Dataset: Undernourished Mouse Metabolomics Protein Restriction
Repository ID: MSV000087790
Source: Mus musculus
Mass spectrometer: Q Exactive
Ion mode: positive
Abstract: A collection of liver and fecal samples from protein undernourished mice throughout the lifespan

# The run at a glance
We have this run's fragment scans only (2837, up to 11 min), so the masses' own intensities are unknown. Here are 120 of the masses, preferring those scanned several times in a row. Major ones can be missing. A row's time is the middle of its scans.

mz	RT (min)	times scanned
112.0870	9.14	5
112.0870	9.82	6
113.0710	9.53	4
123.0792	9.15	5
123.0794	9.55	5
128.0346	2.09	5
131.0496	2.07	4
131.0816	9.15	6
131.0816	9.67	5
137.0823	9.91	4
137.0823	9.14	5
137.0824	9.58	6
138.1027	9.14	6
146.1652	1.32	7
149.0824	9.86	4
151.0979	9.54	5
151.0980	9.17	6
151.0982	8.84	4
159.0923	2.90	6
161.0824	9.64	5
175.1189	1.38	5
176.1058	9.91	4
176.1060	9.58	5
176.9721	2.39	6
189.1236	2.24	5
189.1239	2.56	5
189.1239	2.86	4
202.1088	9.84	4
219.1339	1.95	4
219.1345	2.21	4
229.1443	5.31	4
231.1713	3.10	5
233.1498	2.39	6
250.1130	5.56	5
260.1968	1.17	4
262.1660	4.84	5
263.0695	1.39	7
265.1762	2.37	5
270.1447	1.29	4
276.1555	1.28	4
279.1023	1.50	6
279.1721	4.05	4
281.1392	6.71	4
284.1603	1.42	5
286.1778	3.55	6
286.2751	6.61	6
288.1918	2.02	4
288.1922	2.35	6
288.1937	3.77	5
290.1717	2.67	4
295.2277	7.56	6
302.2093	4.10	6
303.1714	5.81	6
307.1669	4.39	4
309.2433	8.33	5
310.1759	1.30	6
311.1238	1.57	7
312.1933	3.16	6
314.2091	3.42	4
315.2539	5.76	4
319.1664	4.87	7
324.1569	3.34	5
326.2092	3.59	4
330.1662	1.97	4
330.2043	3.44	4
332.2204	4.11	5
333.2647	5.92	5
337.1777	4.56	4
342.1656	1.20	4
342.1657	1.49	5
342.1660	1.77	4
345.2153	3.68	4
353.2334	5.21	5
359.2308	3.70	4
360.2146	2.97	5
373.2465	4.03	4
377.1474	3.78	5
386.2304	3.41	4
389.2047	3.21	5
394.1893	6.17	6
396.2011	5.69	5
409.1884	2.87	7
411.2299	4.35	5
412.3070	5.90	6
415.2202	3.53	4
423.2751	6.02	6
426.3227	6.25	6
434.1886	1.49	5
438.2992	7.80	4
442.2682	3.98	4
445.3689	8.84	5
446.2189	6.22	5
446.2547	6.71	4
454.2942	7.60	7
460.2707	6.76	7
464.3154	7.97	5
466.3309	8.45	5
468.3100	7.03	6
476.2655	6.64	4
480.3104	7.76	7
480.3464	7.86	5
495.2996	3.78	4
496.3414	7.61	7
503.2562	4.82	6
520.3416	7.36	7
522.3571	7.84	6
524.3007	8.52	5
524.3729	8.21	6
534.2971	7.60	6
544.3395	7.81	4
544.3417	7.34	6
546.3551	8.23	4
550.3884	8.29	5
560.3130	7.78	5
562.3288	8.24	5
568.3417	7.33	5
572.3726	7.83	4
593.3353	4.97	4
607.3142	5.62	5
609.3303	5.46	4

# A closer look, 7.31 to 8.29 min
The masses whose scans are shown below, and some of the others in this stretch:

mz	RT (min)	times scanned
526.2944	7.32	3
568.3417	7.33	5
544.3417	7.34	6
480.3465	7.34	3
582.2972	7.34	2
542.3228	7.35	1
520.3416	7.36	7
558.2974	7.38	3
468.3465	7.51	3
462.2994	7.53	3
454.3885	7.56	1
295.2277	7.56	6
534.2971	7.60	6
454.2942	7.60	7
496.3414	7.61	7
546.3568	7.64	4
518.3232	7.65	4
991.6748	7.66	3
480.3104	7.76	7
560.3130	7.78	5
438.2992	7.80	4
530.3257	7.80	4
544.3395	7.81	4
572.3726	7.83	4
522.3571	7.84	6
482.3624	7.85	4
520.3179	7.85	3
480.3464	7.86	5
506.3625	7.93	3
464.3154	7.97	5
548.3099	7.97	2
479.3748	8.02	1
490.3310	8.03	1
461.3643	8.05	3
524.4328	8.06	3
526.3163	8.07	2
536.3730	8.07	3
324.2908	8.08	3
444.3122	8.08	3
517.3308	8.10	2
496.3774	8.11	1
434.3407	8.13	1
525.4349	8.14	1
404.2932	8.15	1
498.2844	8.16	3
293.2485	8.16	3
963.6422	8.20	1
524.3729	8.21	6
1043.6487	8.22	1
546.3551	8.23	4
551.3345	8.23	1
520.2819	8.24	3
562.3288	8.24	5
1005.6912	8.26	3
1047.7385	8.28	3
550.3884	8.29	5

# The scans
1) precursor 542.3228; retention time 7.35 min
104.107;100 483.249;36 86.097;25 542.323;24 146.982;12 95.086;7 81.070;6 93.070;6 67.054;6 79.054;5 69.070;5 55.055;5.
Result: Ion C26H50NNaO7P+, likely [M+Na]+ of C26H50NO7P; structure open. Confidence 0.96. Likely class: Glycerophospholipids.
Fragment ions:
- 542.323 C26H50NNaO7P+ precursor
- 483.249 C23H41NaO7P+ (loss of C3H9N)
- 146.982 C2H5NaO4P+
- 104.107 C5H14NO+
- 95.086 C7H11+
- 93.070 C7H9+
- 86.097 C5H12N+
- 81.070 C6H9+
- 79.054 C6H7+
- 69.070 C5H9+
- 67.054 C5H7+
- 55.055 C4H7+

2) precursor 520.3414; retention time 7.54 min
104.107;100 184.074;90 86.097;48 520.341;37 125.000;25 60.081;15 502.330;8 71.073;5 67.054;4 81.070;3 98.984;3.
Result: Comes out with scan 1, and the two masses fit one molecule, C26H50NO7P, as [M+Na]+ there and [M+H]+ here. LPC 18:2, C26H50NO7P, [M+H]+; lysophosphatidylcholine by its class-specific fragments. Double-bond position and branching are not determined.
Fragment ions:
- 520.341 C26H51NO7P+ precursor
- 502.330 C26H49NO6P+ (loss of H2O)
- 184.074 C5H15NO4P+
- 125.000 C2H6O4P+
- 104.107 C5H14NO+
- 86.097 C5H12N+
- 60.081 C3H10N+

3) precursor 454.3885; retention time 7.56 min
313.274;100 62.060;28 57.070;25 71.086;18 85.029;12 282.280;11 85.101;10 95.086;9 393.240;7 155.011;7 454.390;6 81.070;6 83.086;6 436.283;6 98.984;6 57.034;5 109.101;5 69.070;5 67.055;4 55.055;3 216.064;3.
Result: Best ion formula, uncertain: C27H52NO4+. Confidence 0.87. Likely class: Fatty Acyls. This scan alone may not settle the call.
Fragment ions:
- 454.390 C27H52NO4+ precursor
- 313.274 C19H37O3+ (loss of C8H15NO)
- 282.280 C18H36NO+ (loss of C9H16O3)
- 109.101 C8H13+
- 95.086 C7H11+
- 85.101 C6H13+
- 85.029 C4H5O2+
- 83.086 C6H11+
- 81.070 C6H9+
- 71.086 C5H11+
- 69.070 C5H9+
- 62.060 C2H8NO+
- 57.070 C4H9+
- 57.034 C3H5O+

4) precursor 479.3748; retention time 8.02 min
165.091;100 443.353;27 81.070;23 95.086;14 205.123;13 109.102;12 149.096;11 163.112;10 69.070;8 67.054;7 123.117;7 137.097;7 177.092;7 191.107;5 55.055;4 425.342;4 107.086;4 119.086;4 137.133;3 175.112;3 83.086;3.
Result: [M+H]+ of C29H50O5; a weak lead is Cc1c(C)c2c(c(C)c1O)CCC(C)(CCCC(C)CCCC(C)(O)CCC(O)C(C)(C)O)O2 or something close to it. Confidence 0.51. Likely class: Prenol lipids.
Fragment ions:
- 443.353 C29H47O3+ (loss of 2 H2O)
- 425.342 C29H45O2+ (loss of 3 H2O)
- 205.123 C13H17O2+
- 191.107 C12H15O2+
- 177.092 C11H13O2+
- 165.091 C10H13O2+
- 163.112 C11H15O+
- 149.096 C10H13O+
- 137.097 C9H13O+
- 123.117 C9H15+
- 109.102 C8H13+
- 107.086 C8H11+
- 95.086 C7H11+
- 81.070 C6H9+
- 69.070 C5H9+
- 67.054 C5H7+
- 55.055 C4H7+
Ranked candidates for C29H50O5 [M+H]+:
- Cc1c(C)c2c(c(C)c1O)CCC(C)(CCCC(C)CCCC(C)(O)CCC(O)C(C)(C)O)O2, p=12%
- CCC(O)C(O)CCC(C)(O)CCCC(C)CCCC1(C)CCc2c(C)c(O)c(C)c(C)c2O1, p=6%
- Cc1c(C)c2c(c(C)c1O)CCC(C)(CCCC(CO)CCCC(CO)CCCC(C)CO)O2, p=4%
- something else, p=78%

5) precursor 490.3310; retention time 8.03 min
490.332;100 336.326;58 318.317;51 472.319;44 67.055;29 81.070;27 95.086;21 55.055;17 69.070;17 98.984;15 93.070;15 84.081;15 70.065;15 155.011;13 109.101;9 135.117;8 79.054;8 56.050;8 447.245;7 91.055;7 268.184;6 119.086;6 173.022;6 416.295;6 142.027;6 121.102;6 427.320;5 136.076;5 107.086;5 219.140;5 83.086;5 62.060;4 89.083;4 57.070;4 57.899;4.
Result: Ion C25H49NO6P+, likely [M+H]+ of C25H48NO6P; structure open. Confidence 0.91. Likely class: Glycerophospholipids.
Fragment ions:
- 490.332 C25H49NO6P+ precursor
- 472.319 C25H47NO5P+ (loss of H2O)
- 416.295 C22H43NO4P+ (loss of C3H6O2)
- 336.326 C22H42NO+ (loss of C3H7O5P)
- 318.317 C22H40N+ (loss of C3H9O6P)
- 173.022 C3H10O6P+
- 155.011 C3H8O5P+
- 142.027 C2H9NO4P+
- 136.076 C8H10NO+
- 135.117 C10H15+
- 121.102 C9H13+
- 119.086 C9H11+
- 109.101 C8H13+
- 107.086 C8H11+
- 98.984 H4O4P+
- 95.086 C7H11+
- 93.070 C7H9+
- 91.055 C7H7+
- 84.081 C5H10N+
- 83.086 C6H11+
- 81.070 C6H9+
- 79.054 C6H7+
- 70.065 C4H8N+
- 69.070 C5H9+
- 67.055 C5H7+
- 62.060 C2H8NO+
- 57.070 C4H9+
- 56.050 C3H6N+
- 55.055 C4H7+
Ranked candidates for C25H48NO6P [M+H]+:
- CCCCCC=CCC=CCC=CCCCCCCCNCCOP(=O)(O)OCC(O)CO (in silico), p=6%
- something else, p=94%

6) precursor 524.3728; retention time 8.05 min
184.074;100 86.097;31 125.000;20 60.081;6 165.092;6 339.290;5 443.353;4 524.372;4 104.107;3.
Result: lysophosphatidylcholine; LPC 18:0; C26H54NO7P; [M+H]+. The spectrum gives chain length, not branching or attachment site.
Fragment ions:
- 524.372 C26H55NO7P+ precursor
- 339.290 C21H39O3+
- 184.074 C5H15NO4P+
- 165.092 C10H13O2+
- 125.000 C2H6O4P+
- 86.097 C5H12N+
- 60.081 C3H10N+

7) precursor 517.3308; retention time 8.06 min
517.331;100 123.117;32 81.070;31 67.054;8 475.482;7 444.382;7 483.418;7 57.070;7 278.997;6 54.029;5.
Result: Appears at about the same time as scan 4, and the two masses fit one molecule, C29H50O5, as [M+H]+ there and [M+K]+ here. Without that clue: A weak lead: PA O-24:3, C27H49O7P, [M+H]+. This scan alone may not settle the call. Confidence 0.59.
Fragment ions:
- 517.331 C27H50O7P+ precursor
- 123.117 C9H15+
- 81.070 C6H9+
- 67.054 C5H7+
- 57.070 C4H9+

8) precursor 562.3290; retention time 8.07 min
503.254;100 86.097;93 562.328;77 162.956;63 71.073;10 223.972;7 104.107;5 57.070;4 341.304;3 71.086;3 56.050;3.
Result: Appears at about the same time as scan 6, and the two masses fit one molecule, C26H54NO7P, as [M+H]+ there and [M+K]+ here. Probably LPC 18:0, C26H54NO7P, as [M+K]+. Confidence 0.77.
Fragment ions:
- 562.328 C26H54KNO7P+ precursor
- 503.254 C23H45KO7P+ (loss of C3H9N)
- 223.972 C3H8KNO6P+
- 162.956 C2H5KO4P+
- 104.107 C5H14NO+
- 86.097 C5H12N+
- 57.070 C4H9+

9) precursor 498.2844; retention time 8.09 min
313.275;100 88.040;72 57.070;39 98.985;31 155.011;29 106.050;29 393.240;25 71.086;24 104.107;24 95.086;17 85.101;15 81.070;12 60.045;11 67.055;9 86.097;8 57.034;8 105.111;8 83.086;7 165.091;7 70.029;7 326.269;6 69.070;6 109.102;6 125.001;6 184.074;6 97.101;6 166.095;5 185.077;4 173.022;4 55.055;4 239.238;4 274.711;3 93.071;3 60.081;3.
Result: A weak lead: LPS 16:0, C22H44NO9P, [M+H]+. Confidence 0.61.
Fragment ions:
- 393.240 C19H38O6P+ (loss of C3H7NO3)
- 326.269 C19H36NO3+ (loss of C3H9O6P)
- 313.275 C19H37O3+ (loss of C3H8NO6P)
- 184.074 C5H15NO4P+
- 173.022 C3H10O6P+
- 165.091 C10H13O2+
- 155.011 C3H8O5P+
- 125.001 C2H6O4P+
- 109.102 C8H13+
- 106.050 C3H8NO3+
- 104.107 C5H14NO+
- 98.985 H4O4P+
- 97.101 C7H13+
- 95.086 C7H11+
- 88.040 C3H6NO2+
- 86.097 C5H12N+
- 85.101 C6H13+
- 83.086 C6H11+
- 81.070 C6H9+
- 71.086 C5H11+
- 70.029 C3H4NO+
- 69.070 C5H9+
- 67.055 C5H7+
- 60.045 C2H6NO+
- 57.070 C4H9+
- 57.034 C3H5O+
- 55.055 C4H7+

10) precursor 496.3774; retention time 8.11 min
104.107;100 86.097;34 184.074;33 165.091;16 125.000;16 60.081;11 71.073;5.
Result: A weak lead: LPC O-17:0, C25H54NO6P, [M+H]+. Confidence 0.67.
Fragment ions:
- 184.074 C5H15NO4P+
- 165.091 C10H13O2+
- 125.000 C2H6O4P+
- 104.107 C5H14NO+
- 86.097 C5H12N+
- 60.081 C3H10N+

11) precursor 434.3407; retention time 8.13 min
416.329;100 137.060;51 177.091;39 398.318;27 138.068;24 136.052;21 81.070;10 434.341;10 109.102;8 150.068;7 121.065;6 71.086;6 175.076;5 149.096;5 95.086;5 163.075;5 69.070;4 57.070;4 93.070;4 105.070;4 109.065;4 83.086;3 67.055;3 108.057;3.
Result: Formula candidates: C25H44N3O3+ 0.64. If right, neutral C25H43N3O3, [M+H]+. If C25H44N3O3+: fragments: 416.329 C25H42N3O2+, 398.318 C25H40N3O+, 177.091 C11H13O2+, 175.076 C11H11O2+, 163.075 C10H11O2+, 149.096 C10H13O+, 137.060 C8H9O2+, 121.065 C8H9O+, 109.102 C8H13+, 95.086 C7H11+, 81.070 C6H9+, 71.086 C5H11+, 69.070 C5H9+, 57.070 C4H9+. Precursor loses H2O to 416.329, 2 H2O to 398.318.

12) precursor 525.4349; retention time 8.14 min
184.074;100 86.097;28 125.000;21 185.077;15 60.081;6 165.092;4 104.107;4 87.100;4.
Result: Fragments with one fitting formula: 86.097 C5H12N+, 60.081 C3H10N+.

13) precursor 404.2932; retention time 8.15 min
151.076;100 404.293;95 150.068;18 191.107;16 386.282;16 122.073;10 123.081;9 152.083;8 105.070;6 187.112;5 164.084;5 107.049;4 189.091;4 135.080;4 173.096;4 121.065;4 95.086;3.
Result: Formula candidates: C23H38N3O3+ 0.75. If right, neutral C23H37N3O3, [M+H]+. If C23H38N3O3+: assigned product ions: 386.282 C23H36N3O2+, 191.107 C12H15O2+, 189.091 C12H13O2+, 187.112 C13H15O+, 151.076 C9H11O2+, 123.081 C8H11O+, 107.049 C7H7O+, 105.070 C8H9+. Precursor loses H2O to 386.282.

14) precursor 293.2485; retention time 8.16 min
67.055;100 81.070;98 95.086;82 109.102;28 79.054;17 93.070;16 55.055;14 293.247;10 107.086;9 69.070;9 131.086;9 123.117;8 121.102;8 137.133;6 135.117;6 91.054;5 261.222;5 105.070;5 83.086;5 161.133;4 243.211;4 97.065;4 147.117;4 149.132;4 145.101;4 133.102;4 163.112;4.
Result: A weak lead: FA 18:3 methyl ester, C19H32O2, [M+H]+. Confidence 0.84.
Fragment ions:
- 293.247 C19H33O2+ precursor
- 261.222 C18H29O+ (loss of CH4O)
- 243.211 C18H27+
- 161.133 C12H17+ (loss of C7H16O2)
- 137.133 C10H17+ (loss of C9H16O2)
- 135.117 C10H15+ (loss of C9H18O2)
- 131.086 C10H11+
- 123.117 C9H15+ (loss of C10H18O2)
- 121.102 C9H13+ (loss of C10H20O2)
- 109.102 C8H13+ (loss of C11H20O2)
- 107.086 C8H11+ (loss of C11H22O2)
- 105.070 C8H9+ (loss of C11H24O2)
- 95.086 C7H11+ (loss of C12H22O2)
- 93.070 C7H9+
- 91.054 C7H7+
- 83.086 C6H11+
- 81.070 C6H9+
- 79.054 C6H7+
- 69.070 C5H9+
- 67.055 C5H7+
- 55.055 C4H7+

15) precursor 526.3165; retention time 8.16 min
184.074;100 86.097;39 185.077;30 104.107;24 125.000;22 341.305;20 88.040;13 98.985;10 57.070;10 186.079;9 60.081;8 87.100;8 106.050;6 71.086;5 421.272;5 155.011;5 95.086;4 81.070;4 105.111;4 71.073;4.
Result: A weak lead: LPS 18:0, C24H48NO9P, [M+H]+. Confidence 0.55.
Fragment ions:
- 421.272 C21H42O6P+ (loss of C3H7NO3)
- 341.305 C21H41O3+ (loss of C3H8NO6P)
- 184.074 C5H15NO4P+
- 155.011 C3H8O5P+
- 125.000 C2H6O4P+
- 106.050 C3H8NO3+
- 104.107 C5H14NO+
- 98.985 H4O4P+
- 95.086 C7H11+
- 88.040 C3H6NO2+
- 86.097 C5H12N+
- 81.070 C6H9+
- 71.086 C5H11+
- 60.081 C3H10N+
- 57.070 C4H9+

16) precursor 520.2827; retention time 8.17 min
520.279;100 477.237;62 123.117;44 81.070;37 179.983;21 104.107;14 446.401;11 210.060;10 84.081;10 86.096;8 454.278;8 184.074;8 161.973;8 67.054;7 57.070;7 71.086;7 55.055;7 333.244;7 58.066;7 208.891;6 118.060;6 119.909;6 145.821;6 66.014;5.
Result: Fragments with one fitting formula: 123.117 C9H15+, 104.107 C5H14NO+, 86.096 C5H12N+, 84.081 C5H10N+, 81.070 C6H9+, 71.086 C5H11+, 67.054 C5H7+, 58.066 C3H8N+, 57.070 C4H9+, 55.055 C4H7+.

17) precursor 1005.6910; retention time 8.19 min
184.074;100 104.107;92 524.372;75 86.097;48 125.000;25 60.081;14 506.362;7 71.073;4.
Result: Fragments with one fitting formula: 104.107 C5H14NO+, 86.097 C5H12N+, 60.081 C3H10N+.

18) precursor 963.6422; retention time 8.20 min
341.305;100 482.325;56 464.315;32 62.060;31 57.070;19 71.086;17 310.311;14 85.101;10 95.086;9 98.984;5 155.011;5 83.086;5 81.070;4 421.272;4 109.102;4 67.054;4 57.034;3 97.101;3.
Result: Composition C46H97N2O14P2+; not identified further. Confidence 0.96. Likely class: Glycerophospholipids.
Fragment ions:
- 341.305 C21H41O3+
- 310.311 C20H40NO+
- 155.011 C3H8O5P+
- 98.984 H4O4P+
- 95.086 C7H11+
- 85.101 C6H13+
- 83.086 C6H11+
- 81.070 C6H9+
- 71.086 C5H11+
- 62.060 C2H8NO+
- 57.070 C4H9+

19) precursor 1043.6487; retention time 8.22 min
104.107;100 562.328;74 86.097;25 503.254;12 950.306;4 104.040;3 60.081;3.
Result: Fragments with one fitting formula: 104.107 C5H14NO+, 86.097 C5H12N+.

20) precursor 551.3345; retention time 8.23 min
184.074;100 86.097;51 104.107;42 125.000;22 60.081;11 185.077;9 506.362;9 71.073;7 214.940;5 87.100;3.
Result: Fragments with one fitting formula: 104.107 C5H14NO+, 86.097 C5H12N+, 60.081 C3H10N+.

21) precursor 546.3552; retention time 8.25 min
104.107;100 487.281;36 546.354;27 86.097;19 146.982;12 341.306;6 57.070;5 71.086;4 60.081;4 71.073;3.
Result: This mass peaks at the same time as that of scan 6, and the two masses fit one molecule, C26H54NO7P, as [M+H]+ there and [M+Na]+ here. That would make the ion C26H54NNaO7P+.
Fragment ions:
- 546.354 C26H54NNaO7P+ precursor
- 487.281 C23H45NaO7P+ (loss of C3H9N)
- 341.306 C21H41O3+
- 146.982 C2H5NaO4P+
- 104.107 C5H14NO+
- 86.097 C5H12N+
- 57.070 C4H9+

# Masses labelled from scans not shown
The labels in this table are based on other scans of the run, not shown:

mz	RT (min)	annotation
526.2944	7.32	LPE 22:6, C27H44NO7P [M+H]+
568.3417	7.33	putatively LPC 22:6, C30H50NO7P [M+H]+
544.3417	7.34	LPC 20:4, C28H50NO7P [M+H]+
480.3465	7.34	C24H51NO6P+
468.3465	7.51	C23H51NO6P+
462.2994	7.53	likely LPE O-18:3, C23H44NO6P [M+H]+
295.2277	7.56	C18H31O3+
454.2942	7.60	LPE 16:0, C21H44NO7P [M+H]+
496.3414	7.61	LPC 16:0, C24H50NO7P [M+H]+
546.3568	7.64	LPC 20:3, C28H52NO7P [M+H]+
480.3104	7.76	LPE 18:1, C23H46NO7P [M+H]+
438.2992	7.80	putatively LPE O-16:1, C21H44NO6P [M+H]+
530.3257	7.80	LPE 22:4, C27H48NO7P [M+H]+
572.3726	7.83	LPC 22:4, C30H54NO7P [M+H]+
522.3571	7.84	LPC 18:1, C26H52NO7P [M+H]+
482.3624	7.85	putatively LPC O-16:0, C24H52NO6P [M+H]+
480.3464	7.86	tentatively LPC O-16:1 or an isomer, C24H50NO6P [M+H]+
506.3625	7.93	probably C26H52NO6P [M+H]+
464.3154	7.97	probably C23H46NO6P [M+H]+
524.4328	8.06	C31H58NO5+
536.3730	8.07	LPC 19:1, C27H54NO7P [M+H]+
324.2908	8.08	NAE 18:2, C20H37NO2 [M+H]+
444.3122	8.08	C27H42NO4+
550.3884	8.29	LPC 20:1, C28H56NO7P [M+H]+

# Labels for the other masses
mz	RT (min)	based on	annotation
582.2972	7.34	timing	probably [M+K]+ of the molecule that gives 544.3417 (LPC 20:4)
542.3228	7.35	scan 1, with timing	probably [M+Na]+ of the molecule that gives 520.3416 (LPC 18:2)
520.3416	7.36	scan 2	LPC 18:2, C26H50NO7P [M+H]+
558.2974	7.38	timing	probably [M+K]+ of the molecule that gives 520.3416 (LPC 18:2)
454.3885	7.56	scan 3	tentatively C27H52NO4+
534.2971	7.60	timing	probably [M+K]+ of the molecule that gives 496.3414 (LPC 16:0)
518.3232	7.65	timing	probably [M+Na]+ of the molecule that gives 496.3414 (LPC 16:0)
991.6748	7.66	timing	probably [2M+H]+ of the molecule that gives 496.3414 (LPC 16:0)
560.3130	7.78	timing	probably [M+K]+ of the molecule that gives 522.3571 (LPC 18:1)
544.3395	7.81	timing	probably [M+Na]+ of the molecule that gives 522.3571 (LPC 18:1)
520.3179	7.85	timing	probably [M+K]+ of the molecule that gives 482.3624 (putatively LPC O-16:0)
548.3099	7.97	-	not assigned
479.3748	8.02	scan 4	tentatively Cc1c(C)c2c(c(C)c1O)CCC(C)(CCCC(C)CCCC(C)(O)CCC(O)C(C)(C)O)O2 or an isomer, C29H50O5 [M+H]+
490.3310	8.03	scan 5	probably C25H48NO6P [M+H]+
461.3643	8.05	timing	probably [M+H-H2O]+ of the molecule that gives 479.3748 (C29H50O5)
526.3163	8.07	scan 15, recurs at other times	tentatively LPS 18:0, C24H48NO9P [M+H]+ (perhaps background, or a peak's tail)
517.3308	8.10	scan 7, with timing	tentatively PA O-24:3, C27H49O7P [M+H]+, though it may just be [M+K]+ of the molecule that gives 479.3748 (C29H50O5)
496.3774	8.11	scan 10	tentatively LPC O-17:0, C25H54NO6P [M+H]+
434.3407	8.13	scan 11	not assigned
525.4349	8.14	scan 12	not assigned
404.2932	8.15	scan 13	not assigned
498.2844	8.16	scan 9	tentatively LPS 16:0, C22H44NO9P [M+H]+
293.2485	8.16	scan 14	tentatively FA 18:3 methyl ester, C19H32O2 [M+H]+
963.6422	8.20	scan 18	C46H97N2O14P2+
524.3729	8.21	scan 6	LPC 18:0, C26H54NO7P [M+H]+
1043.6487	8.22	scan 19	not assigned
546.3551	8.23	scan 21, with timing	probably [M+Na]+ of the molecule that gives 524.3729 (LPC 18:0)
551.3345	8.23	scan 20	not assigned
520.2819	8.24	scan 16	not assigned
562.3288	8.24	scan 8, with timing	probably [M+K]+ of the molecule that gives 524.3729 (LPC 18:0)
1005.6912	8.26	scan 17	not assigned
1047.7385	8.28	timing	probably [2M+H]+ of the molecule that gives 524.3729 (LPC 18:0)

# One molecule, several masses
- At 7.34 min, 2 masses probably come from one molecule, LPC 20:4 (C28H50NO7P): 544.3417 [M+H]+ and 582.2972 [M+K]+.
- At 7.36 min, 3 masses probably come from one molecule, LPC 18:2 (C26H50NO7P): 520.3416 [M+H]+, 542.3228 [M+Na]+ and 558.2974 [M+K]+.
- At 7.61 min, 4 masses probably come from one molecule, LPC 16:0 (C24H50NO7P): 496.3414 [M+H]+, 518.3232 [M+Na]+, 534.2971 [M+K]+ and 991.6748 [2M+H]+.
- At 7.84 min, 3 masses probably come from one molecule, LPC 18:1 (C26H52NO7P): 522.3571 [M+H]+, 544.3395 [M+Na]+ and 560.3130 [M+K]+.
- At 7.85 min, 2 masses probably come from one molecule, putatively LPC O-16:0 (C24H52NO6P): 482.3624 [M+H]+ and 520.3179 [M+K]+.
- At 8.02 min, 2 masses probably come from one molecule, tentatively Cc1c(C)c2c(c(C)c1O)CCC(C)(CCCC(C)CCCC(C)(O)CCC(O)C(C)(C)O)O2 or an isomer (C29H50O5): 479.3748 [M+H]+ and 461.3643 [M+H-H2O]+.
- At 8.21 min, 4 masses probably come from one molecule, LPC 18:0 (C26H54NO7P): 524.3729 [M+H]+, 546.3551 [M+Na]+, 562.3288 [M+K]+ and 1047.7385 [2M+H]+.